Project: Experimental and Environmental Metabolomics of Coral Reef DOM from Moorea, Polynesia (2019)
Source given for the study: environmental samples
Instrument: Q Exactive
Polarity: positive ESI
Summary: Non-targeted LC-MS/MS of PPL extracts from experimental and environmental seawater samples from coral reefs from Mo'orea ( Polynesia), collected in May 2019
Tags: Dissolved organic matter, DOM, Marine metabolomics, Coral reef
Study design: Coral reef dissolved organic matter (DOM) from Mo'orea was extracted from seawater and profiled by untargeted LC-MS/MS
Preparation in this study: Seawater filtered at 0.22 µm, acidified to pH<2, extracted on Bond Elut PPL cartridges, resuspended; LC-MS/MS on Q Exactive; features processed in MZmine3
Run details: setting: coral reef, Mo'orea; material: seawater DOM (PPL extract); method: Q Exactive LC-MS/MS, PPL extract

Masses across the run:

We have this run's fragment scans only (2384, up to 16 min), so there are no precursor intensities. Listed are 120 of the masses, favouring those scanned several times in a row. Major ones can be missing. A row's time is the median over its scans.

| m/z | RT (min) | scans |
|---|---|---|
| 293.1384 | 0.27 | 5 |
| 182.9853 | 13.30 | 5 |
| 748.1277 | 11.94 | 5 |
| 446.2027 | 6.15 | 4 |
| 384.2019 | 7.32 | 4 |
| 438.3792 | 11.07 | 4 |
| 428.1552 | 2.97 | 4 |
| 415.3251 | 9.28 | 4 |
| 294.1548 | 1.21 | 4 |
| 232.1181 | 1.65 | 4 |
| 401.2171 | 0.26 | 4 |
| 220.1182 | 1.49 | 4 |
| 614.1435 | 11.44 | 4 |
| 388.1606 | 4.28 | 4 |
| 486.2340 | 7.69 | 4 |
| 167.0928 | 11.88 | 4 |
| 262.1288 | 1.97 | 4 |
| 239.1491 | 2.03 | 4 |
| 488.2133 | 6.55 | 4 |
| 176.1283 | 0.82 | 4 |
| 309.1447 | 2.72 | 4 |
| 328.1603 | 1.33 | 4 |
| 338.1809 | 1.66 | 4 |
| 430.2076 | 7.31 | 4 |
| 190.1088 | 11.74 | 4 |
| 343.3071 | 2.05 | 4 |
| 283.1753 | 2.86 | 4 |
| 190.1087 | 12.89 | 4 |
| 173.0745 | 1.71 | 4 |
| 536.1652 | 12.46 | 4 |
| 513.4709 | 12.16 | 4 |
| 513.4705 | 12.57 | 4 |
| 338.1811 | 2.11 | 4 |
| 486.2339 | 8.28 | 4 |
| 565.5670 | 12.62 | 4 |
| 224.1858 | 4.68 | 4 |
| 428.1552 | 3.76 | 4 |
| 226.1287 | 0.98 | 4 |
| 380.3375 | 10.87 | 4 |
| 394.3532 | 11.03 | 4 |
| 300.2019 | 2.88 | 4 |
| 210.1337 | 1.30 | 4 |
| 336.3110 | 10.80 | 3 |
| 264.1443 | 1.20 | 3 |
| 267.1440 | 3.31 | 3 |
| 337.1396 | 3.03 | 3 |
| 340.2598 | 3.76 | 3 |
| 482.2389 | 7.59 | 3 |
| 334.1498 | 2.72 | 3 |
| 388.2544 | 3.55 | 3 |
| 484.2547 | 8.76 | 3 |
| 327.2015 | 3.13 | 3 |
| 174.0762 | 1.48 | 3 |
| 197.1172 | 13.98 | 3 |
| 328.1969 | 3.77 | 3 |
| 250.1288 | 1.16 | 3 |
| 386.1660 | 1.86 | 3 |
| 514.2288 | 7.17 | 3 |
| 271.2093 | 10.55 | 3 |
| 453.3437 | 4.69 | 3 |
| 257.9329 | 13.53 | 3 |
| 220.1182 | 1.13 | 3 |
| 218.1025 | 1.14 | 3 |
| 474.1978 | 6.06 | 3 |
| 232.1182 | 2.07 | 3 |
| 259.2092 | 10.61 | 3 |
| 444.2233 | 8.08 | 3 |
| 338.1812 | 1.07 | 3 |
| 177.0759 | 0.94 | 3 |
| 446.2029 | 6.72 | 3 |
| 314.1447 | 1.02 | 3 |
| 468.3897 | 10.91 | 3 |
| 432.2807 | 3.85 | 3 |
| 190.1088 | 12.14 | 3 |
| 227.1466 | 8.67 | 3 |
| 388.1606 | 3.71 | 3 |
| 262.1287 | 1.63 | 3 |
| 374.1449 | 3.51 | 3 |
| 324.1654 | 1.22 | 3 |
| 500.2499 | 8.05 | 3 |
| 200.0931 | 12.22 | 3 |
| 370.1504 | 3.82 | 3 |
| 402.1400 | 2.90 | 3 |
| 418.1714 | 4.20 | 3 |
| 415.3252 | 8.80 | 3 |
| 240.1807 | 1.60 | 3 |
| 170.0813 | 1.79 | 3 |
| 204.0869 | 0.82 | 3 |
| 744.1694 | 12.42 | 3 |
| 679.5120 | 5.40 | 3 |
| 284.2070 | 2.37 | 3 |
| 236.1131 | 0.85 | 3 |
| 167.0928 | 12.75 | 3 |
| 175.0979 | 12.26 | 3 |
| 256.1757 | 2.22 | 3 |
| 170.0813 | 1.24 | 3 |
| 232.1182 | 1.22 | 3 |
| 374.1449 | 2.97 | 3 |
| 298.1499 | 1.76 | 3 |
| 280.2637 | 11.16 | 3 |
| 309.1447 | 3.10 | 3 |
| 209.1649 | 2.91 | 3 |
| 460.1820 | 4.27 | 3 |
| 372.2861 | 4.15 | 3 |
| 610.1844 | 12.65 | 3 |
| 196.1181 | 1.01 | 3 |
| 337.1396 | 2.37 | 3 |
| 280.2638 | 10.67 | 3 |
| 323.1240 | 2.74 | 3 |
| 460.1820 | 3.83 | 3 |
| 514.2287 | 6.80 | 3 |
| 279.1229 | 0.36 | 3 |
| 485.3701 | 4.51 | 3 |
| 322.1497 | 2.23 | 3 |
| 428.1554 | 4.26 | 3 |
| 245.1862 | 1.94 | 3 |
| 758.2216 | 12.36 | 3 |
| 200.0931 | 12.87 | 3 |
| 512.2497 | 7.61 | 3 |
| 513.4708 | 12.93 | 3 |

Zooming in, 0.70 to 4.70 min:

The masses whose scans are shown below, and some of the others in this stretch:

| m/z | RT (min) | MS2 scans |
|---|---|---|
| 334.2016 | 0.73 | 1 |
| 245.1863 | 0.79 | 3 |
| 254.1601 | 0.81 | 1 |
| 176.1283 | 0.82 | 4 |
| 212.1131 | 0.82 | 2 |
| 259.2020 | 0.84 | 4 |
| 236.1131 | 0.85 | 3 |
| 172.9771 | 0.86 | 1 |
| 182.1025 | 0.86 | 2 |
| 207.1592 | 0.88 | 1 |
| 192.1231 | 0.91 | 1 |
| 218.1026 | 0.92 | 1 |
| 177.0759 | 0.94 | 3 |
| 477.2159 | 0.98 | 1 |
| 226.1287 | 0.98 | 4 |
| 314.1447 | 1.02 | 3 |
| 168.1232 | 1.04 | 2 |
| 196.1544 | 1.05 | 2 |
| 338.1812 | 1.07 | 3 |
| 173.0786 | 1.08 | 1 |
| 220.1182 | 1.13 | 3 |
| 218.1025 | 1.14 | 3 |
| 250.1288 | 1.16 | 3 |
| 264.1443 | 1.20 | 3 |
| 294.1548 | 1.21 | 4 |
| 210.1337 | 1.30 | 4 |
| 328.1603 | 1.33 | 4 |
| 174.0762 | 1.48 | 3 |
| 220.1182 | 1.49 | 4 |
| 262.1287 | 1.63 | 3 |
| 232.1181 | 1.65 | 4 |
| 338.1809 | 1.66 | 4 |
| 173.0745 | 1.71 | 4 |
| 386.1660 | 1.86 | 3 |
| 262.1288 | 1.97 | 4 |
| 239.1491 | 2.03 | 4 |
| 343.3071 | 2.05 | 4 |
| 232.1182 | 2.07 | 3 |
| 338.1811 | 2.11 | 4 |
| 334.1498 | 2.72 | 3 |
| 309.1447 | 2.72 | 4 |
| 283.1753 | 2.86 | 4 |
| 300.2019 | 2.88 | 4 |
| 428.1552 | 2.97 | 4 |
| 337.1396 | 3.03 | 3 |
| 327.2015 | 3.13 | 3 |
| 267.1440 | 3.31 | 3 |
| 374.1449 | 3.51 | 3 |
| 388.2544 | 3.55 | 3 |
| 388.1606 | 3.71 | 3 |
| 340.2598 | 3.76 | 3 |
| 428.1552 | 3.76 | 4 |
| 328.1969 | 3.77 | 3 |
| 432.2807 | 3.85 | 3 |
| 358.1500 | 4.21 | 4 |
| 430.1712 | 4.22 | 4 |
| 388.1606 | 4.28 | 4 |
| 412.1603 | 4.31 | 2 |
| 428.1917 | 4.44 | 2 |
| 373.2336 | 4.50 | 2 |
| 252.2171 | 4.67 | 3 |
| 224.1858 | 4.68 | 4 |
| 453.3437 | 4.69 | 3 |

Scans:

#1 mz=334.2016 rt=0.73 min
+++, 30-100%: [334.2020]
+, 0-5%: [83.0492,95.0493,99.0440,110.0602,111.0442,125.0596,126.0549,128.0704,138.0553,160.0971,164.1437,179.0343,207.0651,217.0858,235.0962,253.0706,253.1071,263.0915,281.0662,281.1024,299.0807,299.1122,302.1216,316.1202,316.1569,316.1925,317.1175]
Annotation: Assigned product ions: 235.0962 C13H15O4+, 179.0343 C9H7O4+, 160.0971 C7H14NO3+, 126.0549 C6H8NO2+, 111.0442 C6H7O2+, 95.0493 C6H7O+. C19H28NO4+; most likely C19H27NO4 as [M+H]+. No structure assigned. Confidence 0.75.

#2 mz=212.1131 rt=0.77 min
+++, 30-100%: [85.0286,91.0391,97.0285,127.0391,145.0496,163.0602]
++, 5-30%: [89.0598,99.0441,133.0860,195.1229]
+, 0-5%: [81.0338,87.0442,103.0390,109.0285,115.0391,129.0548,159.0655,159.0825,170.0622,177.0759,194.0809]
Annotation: Assigned ions: 91.0391 C3H7O3+, 85.0286 C4H5O2+. [M+NH4]+ of C7H14O6; a weak lead is Methyl beta-galactoside, COC1OC(CO)C(O)C(O)C1O or something close to it. Confidence 0.51. Likely class: Organooxygen compounds.

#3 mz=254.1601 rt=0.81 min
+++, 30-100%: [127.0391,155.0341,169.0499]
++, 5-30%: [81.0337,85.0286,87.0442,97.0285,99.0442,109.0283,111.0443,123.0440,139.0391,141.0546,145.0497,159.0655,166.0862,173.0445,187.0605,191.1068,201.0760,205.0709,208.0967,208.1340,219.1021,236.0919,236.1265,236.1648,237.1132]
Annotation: C10H24NO6+; most likely C10H20O6 as [M+NH4]+. No structure assigned. This scan alone may not settle the call. Confidence 0.86.

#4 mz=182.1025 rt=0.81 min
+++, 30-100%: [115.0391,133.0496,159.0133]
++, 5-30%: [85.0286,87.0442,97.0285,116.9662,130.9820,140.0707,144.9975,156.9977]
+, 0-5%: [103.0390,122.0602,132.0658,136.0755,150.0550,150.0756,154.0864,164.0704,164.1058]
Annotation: Peaks explained: 133.0496 C5H9O4+, 115.0391 C5H7O3+. C6H16NO5+; most likely C6H12O5 as [M+NH4]+. No structure assigned. Confidence 0.98.

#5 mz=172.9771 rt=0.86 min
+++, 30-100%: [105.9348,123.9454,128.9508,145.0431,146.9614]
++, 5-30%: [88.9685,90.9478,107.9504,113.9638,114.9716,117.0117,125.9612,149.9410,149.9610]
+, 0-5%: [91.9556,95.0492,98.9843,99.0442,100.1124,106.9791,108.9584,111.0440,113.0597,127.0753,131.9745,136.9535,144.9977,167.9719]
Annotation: Likely inorganic or metal-containing ion. Confidence 0.80.

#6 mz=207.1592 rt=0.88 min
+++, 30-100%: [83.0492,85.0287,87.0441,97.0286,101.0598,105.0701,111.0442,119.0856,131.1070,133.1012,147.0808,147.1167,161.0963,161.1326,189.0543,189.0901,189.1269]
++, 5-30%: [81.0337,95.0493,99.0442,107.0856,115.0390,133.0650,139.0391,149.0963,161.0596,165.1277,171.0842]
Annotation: Fragment formulas: 131.1070 C7H15O2+, 119.0856 C9H11+, 105.0701 C8H9+, 87.0441 C4H7O2+, 85.0287 C4H5O2+, 83.0492 C5H7O+. Ion formula probably C10H23O4+.

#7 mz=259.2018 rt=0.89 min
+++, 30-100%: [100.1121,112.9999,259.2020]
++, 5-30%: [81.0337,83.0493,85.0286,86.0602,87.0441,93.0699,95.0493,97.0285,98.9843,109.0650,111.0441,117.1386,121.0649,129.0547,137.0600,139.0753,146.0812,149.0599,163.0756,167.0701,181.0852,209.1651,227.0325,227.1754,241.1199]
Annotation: Mass differences fit CH4O to 227.1754. C13H27N2O3+; most likely C13H26N2O3 as [M+H]+. No structure assigned. Confidence 0.92. Likely class: Fatty Acyls. This scan alone may not settle the call.
Candidates for C13H26N2O3 [M+H]+, with the chance of each:
- 41% methyl 6-(6-aminohexylamino)-6-oxohexanoate, COC(=O)CCCCC(=O)NCCCCCCN
- 16% 7-(6-aminohexylamino)-7-oxoheptanoic acid, NCCCCCCNC(=O)CCCCCC(=O)O
- 43% other

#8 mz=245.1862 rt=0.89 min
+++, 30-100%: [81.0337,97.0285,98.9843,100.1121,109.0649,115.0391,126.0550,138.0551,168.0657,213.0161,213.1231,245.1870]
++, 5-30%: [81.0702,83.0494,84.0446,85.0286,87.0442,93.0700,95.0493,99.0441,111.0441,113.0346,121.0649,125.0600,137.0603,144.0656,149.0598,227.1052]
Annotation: C12H25N2O3+; most likely C12H24N2O3 as [M+H]+. No structure assigned. This scan alone may not settle the call. Confidence 0.91.
Candidates for C12H24N2O3 [M+H]+, with the chance of each:
- 8% 6-(6-aminohexylamino)-6-oxohexanoic acid, NCCCCCCNC(=O)CCCCC(=O)O (in silico)
- 3% N-(6-aminohexanoyl)-6-aminohexanoic acid, NCCCCCC(=O)NCCCCCC(=O)O
- 89% other

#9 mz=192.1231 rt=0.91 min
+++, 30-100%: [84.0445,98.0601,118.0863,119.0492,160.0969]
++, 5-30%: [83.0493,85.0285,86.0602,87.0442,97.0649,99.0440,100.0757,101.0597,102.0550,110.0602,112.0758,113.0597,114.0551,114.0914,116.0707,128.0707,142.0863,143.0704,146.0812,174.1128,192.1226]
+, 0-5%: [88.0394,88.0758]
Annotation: Mass differences fit CH4O to 160.0969. Fragment formulas: 160.0969 C7H14NO3+, 84.0445 C4H6NO+. C8H18NO4+; most likely C8H17NO4 as [M+H]+. No structure assigned. Confidence 0.89. Likely class: Organooxygen compounds.

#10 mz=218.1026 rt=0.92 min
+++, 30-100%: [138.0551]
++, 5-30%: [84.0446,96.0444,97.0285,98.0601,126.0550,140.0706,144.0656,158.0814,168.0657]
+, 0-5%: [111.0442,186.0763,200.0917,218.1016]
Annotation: Assigned ions: 168.0657 C8H10NO3+, 138.0551 C7H8NO2+, 126.0550 C6H8NO2+. [M+H-H2O]+ of C9H17NO6; a weak lead is COC1C(CO)OC(O)C(NC(C)=O)C1O or something close to it. Confidence 0.50. Likely class: Organooxygen compounds.
Candidates for C9H17NO6 [M+H-H2O]+, with the chance of each:
- 16% COC1C(CO)OC(O)C(NC(C)=O)C1O
- 16% COC1C(O)C(CO)OC(O)C1NC(C)=O
- 9% COCC1OC(O)C(NC(C)=O)C(O)C1O
- 7% Methyl 2-acetamido-2-deoxy-glucopyranoside, COC1OC(CO)C(O)C(O)C1NC(C)=O
- 52% other

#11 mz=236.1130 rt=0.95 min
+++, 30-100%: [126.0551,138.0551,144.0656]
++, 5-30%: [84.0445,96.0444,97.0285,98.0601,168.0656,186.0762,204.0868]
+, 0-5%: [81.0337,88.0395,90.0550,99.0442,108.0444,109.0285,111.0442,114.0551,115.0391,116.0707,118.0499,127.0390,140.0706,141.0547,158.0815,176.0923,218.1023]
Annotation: Elutes with scan 10, and the two masses fit one molecule, C9H17NO6, as [M+H-H2O]+ there and [M+H]+ here. From this scan alone: Mass differences fit CH4O to 204.0868. Fragments: 204.0868 C8H14NO5+, 186.0762 C8H12NO4+, 168.0656 C8H10NO3+, 144.0656 C6H10NO3+, 138.0551 C7H8NO2+, 126.0551 C6H8NO2+. [M+H]+ of C9H17NO6; probably Methyl 2-acetamido-2-deoxy-glucopyranoside, COC1OC(CO)C(O)C(O)C1NC(C)=O or a near isomer. Confidence 0.78. Likely class: Organooxygen compounds.

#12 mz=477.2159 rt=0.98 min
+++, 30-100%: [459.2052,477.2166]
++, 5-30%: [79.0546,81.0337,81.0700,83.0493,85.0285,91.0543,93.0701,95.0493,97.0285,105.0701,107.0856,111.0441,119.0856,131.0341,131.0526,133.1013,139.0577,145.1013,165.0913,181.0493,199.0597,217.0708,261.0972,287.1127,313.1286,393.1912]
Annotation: Mass differences fit H2O to 459.2052. Fragments with one fitting formula: 165.0913 C10H13O2+, 131.0341 C5H7O4+, 97.0285 C5H5O2+, 85.0285 C4H5O2+, 83.0493 C5H7O+. Formula candidates: C22H37O9S+, score 0.26.

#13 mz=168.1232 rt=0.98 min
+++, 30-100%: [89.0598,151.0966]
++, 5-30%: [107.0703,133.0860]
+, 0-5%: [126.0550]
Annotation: Mass differences fit NH3 to 151.0966, H2O + NH3 to 133.0860. Fragments: 151.0966 C6H15O4+, 89.0598 C4H9O2+. Likely Triethylene glycol, OCCOCCOCCO (C6H14O4, [M+NH4]+). Confidence 0.81. Likely class: Organooxygen compounds.
Candidates for C6H14O4 [M+NH4]+, with the chance of each:
- 81% Triethylene glycol, OCCOCCOCCO
- 19% other

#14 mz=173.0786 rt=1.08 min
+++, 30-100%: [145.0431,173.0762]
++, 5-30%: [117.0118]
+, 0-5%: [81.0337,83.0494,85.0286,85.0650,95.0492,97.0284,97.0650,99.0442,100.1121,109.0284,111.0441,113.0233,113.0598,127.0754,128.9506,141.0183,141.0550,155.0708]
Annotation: Comes out with scan 13, and together they fit one molecule, C6H14O4, as [M+NH4]+ there and [M+Na]+ here. Going by this scan only: Fragments with one fitting formula: 113.0233 C5H5O3+, 99.0442 C5H7O2+.

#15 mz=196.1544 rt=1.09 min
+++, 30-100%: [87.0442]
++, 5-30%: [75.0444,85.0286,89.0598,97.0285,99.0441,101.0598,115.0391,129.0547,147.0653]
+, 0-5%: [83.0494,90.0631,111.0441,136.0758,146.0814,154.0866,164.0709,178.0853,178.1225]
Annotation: Fragment formulas: 87.0442 C4H7O2+, 85.0286 C4H5O2+. C8H22NO4+; most likely C8H18O4 as [M+NH4]+. No structure assigned. Confidence 0.85.

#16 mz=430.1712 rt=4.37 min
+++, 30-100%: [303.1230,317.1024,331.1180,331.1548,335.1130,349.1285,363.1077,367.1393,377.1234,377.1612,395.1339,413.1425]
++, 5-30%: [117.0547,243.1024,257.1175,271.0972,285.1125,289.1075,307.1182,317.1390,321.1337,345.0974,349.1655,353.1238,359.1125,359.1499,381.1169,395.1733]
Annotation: Fragments: 395.1339 C19H23O9+, 377.1234 C19H21O8+, 349.1285 C18H21O7+, 331.1180 C18H19O6+. C19H28NO10+; most likely C19H24O10 as [M+NH4]+. No structure assigned. Confidence 0.96.

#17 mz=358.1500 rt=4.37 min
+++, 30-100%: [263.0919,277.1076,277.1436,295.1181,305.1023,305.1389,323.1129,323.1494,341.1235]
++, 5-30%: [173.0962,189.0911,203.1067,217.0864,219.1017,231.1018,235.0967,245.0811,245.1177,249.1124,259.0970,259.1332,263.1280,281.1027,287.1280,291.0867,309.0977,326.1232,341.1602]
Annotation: Peaks explained: 341.1235 C16H21O8+, 323.1129 C16H19O7+. Ion formula C16H24NO8+; adduct and structure open. Confidence 1.00.

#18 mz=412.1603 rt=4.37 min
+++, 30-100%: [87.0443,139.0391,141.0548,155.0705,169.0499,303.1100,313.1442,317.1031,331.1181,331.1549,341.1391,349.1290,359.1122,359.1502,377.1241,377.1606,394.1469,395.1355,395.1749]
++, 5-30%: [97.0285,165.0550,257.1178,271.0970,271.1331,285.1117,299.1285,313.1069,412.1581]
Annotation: Assigned ions: 377.1241 C19H21O8+, 331.1181 C18H19O6+, 139.0391 C7H7O3+. Ion formula C19H26NO9+; adduct and structure open. Confidence 0.97.

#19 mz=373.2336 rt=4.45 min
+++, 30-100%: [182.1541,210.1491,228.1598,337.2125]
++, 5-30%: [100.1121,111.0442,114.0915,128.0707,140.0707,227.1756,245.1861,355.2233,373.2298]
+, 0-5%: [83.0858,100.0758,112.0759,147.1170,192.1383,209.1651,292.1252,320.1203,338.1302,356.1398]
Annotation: Mass differences fit H2O to 355.2233, 2 H2O to 337.2125. Fragment formulas: 355.2233 C18H31N2O5+, 337.2125 C18H29N2O4+, 228.1598 C12H22NO3+, 210.1491 C12H20NO2+, 182.1541 C11H20NO+, 100.1121 C6H14N+. [M+H]+ of C18H32N2O6; a weak lead is O=C(O)CCCCC(=O)NCCCCCCNC(=O)CCCCC(=O)O or something close to it. Confidence 0.51. Likely class: Carboxylic acids and derivatives.
Candidates for C18H32N2O6 [M+H]+, with the chance of each:
- 25% O=C(O)CCCCC(=O)NCCCCCCNC(=O)CCCCC(=O)O
- 75% other

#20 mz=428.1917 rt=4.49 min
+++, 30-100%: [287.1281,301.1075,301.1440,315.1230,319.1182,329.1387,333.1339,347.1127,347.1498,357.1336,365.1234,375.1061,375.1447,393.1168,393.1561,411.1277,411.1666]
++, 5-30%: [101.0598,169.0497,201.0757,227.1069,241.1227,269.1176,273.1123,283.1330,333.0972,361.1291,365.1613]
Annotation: Fragments: 411.1666 C20H27O9+, 375.1447 C20H23O7+, 365.1234 C18H21O8+, 347.1498 C19H23O6+, 347.1127 C18H19O7+, 329.1387 C19H21O5+. C20H30NO9+; most likely C20H26O9 as [M+NH4]+. No structure assigned. Confidence 0.98.

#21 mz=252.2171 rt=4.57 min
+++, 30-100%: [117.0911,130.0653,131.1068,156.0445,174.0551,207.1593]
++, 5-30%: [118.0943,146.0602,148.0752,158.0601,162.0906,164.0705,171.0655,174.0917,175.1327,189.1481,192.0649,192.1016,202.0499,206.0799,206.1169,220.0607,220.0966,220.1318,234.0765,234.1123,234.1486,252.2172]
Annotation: Mass differences fit C2H7N to 207.1593. Ion formula probably C12H30NO4+. This scan alone may not settle the call.

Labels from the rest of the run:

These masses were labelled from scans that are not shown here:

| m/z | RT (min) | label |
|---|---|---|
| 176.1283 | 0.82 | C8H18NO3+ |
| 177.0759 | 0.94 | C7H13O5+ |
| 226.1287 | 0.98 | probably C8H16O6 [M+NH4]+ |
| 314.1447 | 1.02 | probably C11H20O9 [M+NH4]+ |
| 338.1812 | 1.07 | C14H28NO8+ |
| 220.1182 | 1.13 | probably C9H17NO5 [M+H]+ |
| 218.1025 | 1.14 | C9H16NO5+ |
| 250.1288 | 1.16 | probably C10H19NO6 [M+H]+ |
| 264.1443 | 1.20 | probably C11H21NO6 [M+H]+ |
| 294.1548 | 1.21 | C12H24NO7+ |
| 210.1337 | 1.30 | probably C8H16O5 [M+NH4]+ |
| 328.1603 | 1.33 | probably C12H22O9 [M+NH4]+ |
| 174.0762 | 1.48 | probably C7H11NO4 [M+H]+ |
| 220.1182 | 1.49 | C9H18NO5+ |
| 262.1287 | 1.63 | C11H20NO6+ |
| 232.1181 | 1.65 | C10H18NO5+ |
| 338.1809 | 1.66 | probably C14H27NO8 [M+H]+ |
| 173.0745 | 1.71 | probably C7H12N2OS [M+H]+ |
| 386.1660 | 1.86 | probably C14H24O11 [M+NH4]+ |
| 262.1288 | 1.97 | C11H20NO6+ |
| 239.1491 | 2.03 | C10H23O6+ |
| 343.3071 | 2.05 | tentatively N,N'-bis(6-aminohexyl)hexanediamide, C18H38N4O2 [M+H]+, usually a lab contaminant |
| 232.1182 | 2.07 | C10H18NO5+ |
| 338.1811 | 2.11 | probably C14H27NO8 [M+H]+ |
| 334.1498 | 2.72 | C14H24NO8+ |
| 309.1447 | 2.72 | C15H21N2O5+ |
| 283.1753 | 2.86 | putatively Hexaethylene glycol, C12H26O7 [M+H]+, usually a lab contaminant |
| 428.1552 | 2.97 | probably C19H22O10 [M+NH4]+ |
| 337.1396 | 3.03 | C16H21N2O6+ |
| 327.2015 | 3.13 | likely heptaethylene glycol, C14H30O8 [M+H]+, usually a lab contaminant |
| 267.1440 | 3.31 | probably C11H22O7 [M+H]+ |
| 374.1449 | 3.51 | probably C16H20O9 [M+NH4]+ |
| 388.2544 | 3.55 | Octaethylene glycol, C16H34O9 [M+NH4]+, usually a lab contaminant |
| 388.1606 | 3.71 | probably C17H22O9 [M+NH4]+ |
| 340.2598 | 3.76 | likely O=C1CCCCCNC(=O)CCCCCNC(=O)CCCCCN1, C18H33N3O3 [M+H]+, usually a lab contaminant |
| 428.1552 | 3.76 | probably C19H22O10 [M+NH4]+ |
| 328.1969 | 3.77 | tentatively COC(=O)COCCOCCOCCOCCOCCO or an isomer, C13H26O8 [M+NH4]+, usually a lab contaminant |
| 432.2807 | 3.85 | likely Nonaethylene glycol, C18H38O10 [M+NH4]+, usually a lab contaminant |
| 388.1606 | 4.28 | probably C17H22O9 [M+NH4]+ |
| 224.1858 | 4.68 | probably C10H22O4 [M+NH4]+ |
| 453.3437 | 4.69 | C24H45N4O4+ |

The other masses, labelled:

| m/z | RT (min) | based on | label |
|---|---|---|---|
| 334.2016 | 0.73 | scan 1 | probably C19H27NO4 [M+H]+ |
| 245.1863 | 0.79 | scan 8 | probably C12H24N2O3 [M+H]+ |
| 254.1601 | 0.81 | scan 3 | probably C10H20O6 [M+NH4]+ |
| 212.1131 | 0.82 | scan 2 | tentatively Methyl beta-galactoside or an isomer, C7H14O6 [M+NH4]+ |
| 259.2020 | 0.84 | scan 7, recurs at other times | probably C13H26N2O3 [M+H]+ (perhaps background, or a peak's tail) |
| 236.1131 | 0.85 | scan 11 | likely Methyl 2-acetamido-2-deoxy-glucopyranoside or an isomer, C9H17NO6 [M+H]+ |
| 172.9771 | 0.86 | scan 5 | probably an inorganic or metal-containing ion |
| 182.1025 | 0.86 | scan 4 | probably C6H12O5 [M+NH4]+ |
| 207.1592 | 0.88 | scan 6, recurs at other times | tentatively C10H23O4+ (perhaps background, or a peak's tail) |
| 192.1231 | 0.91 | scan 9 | probably C8H17NO4 [M+H]+ |
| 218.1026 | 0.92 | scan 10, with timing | tentatively COC1C(CO)OC(O)C(NC(C)=O)C1O or an isomer, C9H17NO6 [M+H-H2O]+, though it may just be [M+H-H2O]+ of the molecule that gives 236.1131 (likely Methyl 2-acetamido-2-deoxy-glucopyranoside or an isomer) |
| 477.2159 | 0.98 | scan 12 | not assigned |
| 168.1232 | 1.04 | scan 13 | likely Triethylene glycol, C6H14O4 [M+NH4]+, usually a lab contaminant |
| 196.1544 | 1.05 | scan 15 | probably C8H18O4 [M+NH4]+ |
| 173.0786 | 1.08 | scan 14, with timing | probably [M+Na]+ of the molecule that gives 168.1232 (likely Triethylene glycol), usually a lab contaminant |
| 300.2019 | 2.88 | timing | probably [M+NH4]+ of the molecule that gives 283.1753 (putatively Hexaethylene glycol), usually a lab contaminant |
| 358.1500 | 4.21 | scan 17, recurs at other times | C16H24NO8+ (perhaps background, or a peak's tail) |
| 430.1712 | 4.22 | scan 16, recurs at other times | probably C19H24O10 [M+NH4]+ (perhaps background, or a peak's tail) |
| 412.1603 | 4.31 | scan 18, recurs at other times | C19H26NO9+ (perhaps background, or a peak's tail) |
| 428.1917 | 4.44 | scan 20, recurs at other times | probably C20H26O9 [M+NH4]+ (perhaps background, or a peak's tail) |
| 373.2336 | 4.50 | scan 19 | tentatively O=C(O)CCCCC(=O)NCCCCCCNC(=O)CCCCC(=O)O or an isomer, C18H32N2O6 [M+H]+, usually a lab contaminant |
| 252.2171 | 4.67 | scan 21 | tentatively C12H30NO4+ |

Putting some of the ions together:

- At 1.04 min, 2 masses probably come from one molecule, likely Triethylene glycol (C6H14O4), usually a lab contaminant: 168.1232 [M+NH4]+ and 173.0786 [M+Na]+.
- At 2.86 min, 2 masses probably come from one molecule, putatively Hexaethylene glycol (C12H26O7), usually a lab contaminant: 283.1753 [M+H]+ and 300.2019 [M+NH4]+.